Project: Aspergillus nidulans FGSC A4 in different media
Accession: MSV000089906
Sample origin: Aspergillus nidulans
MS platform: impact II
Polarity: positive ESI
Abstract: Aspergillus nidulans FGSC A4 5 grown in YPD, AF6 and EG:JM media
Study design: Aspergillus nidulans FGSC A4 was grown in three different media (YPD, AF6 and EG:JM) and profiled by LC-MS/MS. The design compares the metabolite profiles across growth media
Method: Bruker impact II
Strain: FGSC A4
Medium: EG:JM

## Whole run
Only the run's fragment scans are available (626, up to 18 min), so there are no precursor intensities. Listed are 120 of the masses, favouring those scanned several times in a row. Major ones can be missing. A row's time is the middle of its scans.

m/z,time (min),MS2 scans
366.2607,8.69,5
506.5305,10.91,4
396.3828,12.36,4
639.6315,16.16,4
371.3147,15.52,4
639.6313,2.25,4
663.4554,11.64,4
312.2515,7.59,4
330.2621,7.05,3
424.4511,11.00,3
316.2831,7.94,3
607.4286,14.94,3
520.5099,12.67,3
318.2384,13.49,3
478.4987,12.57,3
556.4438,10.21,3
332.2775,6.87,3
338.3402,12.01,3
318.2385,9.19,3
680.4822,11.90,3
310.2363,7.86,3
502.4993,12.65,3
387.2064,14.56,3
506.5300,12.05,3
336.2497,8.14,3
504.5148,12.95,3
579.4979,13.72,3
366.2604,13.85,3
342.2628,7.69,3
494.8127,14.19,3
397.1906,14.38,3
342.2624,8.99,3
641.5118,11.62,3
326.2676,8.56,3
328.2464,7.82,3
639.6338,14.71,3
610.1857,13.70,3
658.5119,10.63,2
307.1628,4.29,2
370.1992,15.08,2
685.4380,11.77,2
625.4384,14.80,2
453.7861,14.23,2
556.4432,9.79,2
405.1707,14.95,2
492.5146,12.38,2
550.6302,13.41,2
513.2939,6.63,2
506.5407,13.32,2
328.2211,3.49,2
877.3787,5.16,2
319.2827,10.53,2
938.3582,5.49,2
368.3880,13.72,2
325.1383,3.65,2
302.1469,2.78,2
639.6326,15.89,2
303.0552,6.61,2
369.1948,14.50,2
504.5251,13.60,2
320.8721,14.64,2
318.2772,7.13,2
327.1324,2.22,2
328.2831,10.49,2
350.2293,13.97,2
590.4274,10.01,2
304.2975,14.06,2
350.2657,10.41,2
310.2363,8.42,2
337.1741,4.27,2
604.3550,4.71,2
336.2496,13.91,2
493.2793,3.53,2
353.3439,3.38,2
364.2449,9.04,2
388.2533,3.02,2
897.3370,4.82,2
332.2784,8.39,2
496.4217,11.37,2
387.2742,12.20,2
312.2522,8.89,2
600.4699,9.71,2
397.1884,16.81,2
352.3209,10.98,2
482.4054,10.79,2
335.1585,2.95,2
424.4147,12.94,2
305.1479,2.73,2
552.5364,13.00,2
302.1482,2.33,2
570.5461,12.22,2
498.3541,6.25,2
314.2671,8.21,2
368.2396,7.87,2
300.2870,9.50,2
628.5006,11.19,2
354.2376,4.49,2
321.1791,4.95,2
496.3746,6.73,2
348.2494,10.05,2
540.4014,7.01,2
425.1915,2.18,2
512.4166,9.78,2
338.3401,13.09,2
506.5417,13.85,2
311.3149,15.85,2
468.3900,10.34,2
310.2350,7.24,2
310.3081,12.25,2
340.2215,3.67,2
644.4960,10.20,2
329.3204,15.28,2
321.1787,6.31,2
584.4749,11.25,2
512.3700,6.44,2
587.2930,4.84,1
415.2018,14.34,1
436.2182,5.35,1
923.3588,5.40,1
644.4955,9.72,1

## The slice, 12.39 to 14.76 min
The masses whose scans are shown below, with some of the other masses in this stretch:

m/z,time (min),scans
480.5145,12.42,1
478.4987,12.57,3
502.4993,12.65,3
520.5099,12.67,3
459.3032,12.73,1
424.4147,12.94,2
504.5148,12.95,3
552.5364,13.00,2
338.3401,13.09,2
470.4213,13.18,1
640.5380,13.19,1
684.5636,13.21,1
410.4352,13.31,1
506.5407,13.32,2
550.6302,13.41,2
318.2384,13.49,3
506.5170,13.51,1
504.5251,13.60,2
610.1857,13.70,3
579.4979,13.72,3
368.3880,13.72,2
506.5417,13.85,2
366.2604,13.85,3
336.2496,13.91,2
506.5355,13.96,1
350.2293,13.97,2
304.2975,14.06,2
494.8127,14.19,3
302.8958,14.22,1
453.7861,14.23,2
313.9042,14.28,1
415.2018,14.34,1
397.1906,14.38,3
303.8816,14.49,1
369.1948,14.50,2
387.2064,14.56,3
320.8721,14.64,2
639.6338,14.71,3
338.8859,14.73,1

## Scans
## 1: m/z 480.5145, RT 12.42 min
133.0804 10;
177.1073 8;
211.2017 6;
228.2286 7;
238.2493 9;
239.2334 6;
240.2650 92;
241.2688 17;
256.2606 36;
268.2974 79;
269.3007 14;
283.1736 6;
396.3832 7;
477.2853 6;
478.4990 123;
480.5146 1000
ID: Tentative composition C32H66NO+.

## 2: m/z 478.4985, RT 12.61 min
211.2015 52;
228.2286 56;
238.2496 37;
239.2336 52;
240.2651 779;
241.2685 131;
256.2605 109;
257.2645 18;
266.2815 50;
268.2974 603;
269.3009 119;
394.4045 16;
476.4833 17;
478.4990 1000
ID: Tentative composition C32H64NO+.

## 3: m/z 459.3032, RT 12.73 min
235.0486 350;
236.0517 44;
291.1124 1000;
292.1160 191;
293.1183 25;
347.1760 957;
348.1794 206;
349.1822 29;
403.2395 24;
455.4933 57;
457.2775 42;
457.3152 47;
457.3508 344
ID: C28H44O3P+; most likely C28H43O3P as [M+H]+. No structure assigned.

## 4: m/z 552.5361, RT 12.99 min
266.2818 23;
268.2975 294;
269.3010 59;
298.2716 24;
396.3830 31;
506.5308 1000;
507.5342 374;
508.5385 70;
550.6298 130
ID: C35H70NO3+; most likely C35H69NO3 as [M+H]+. No structure assigned. (p = 0.79).
Annotated peaks: 506.5308 C34H68NO+ loss of CH2O2

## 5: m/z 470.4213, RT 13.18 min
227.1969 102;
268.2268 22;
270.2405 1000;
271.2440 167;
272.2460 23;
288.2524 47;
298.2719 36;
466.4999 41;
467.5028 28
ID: Composition C28H56NO4+; not identified further.

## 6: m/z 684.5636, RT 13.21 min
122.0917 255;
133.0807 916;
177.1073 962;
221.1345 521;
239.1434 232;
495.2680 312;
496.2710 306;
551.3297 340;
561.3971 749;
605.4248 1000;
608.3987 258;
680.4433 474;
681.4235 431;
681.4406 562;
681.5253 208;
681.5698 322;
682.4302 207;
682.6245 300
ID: Tentative composition C36H78NO10+.

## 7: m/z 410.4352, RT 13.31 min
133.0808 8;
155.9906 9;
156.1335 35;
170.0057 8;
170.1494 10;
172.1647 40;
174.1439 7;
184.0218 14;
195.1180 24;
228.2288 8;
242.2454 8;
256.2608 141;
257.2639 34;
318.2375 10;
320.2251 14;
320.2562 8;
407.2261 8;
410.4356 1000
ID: Tentative composition C27H56NO+.

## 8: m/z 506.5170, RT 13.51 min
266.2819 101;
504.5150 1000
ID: Likely inorganic or metal-containing ion. (p = 0.80)

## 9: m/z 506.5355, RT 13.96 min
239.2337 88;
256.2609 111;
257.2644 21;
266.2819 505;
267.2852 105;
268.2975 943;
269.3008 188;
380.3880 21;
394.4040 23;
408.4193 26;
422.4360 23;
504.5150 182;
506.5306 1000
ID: Tentative composition C34H68NO+.

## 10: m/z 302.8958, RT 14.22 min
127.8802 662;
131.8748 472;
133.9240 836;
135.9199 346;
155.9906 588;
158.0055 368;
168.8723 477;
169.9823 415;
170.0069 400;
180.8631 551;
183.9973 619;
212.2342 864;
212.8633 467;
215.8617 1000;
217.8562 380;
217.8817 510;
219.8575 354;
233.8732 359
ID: Likely inorganic or metal-containing ion. (p = 0.65)

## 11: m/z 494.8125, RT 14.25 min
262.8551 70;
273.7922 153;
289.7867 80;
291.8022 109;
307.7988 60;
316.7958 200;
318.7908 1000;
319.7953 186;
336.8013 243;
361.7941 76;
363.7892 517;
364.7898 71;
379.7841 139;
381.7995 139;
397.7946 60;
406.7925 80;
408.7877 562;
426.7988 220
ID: Likely inorganic or metal-containing ion. (p = 0.80)

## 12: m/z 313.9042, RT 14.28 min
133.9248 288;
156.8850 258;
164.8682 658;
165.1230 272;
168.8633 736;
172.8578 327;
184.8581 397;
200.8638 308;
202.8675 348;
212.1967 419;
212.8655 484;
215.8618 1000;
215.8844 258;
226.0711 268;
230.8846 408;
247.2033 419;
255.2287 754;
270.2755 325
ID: Likely inorganic or metal-containing ion. A better scan would help confirm this. (p = 0.67)

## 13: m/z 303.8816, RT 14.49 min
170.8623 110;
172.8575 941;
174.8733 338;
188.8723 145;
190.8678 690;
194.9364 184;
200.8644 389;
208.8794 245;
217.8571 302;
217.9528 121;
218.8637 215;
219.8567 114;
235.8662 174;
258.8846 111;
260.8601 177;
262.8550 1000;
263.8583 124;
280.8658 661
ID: Likely inorganic or metal-containing ion. (p = 0.80)

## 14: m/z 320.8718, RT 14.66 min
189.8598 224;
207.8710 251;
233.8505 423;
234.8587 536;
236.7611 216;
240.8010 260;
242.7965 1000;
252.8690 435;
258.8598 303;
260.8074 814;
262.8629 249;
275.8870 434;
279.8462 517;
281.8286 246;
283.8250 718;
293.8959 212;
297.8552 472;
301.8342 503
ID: Likely inorganic or metal-containing ion. (p = 0.80)

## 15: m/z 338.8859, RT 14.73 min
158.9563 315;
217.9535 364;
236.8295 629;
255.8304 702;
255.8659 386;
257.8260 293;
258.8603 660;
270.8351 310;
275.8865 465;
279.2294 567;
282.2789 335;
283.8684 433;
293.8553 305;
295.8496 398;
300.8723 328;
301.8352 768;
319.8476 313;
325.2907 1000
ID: Likely inorganic or metal-containing ion. (p = 0.65)

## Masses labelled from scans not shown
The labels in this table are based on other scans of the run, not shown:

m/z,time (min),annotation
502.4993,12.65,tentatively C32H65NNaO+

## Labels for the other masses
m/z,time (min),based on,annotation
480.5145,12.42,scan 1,tentatively C32H66NO+
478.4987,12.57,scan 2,tentatively C32H64NO+
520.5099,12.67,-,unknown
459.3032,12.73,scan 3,probably C28H43O3P [M+H]+
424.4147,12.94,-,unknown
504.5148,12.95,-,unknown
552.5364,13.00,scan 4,probably C35H69NO3 [M+H]+
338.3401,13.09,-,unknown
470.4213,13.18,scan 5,probably C28H56NO4+
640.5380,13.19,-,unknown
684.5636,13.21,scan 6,tentatively C36H78NO10+
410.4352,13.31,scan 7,tentatively C27H56NO+
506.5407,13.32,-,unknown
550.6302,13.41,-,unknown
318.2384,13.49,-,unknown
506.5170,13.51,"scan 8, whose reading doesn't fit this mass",unknown
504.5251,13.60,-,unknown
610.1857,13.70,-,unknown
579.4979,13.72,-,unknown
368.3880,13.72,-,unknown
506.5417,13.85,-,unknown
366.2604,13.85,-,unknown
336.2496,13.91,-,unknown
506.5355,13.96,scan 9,tentatively C34H68NO+
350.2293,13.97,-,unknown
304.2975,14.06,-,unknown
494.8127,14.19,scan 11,probably an inorganic or metal-containing ion
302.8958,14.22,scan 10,probably an inorganic or metal-containing ion
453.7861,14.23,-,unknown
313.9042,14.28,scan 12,probably an inorganic or metal-containing ion
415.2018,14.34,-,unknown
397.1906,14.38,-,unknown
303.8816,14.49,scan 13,probably an inorganic or metal-containing ion
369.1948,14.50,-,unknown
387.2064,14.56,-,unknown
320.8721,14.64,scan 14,probably an inorganic or metal-containing ion
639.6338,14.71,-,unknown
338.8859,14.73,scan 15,probably an inorganic or metal-containing ion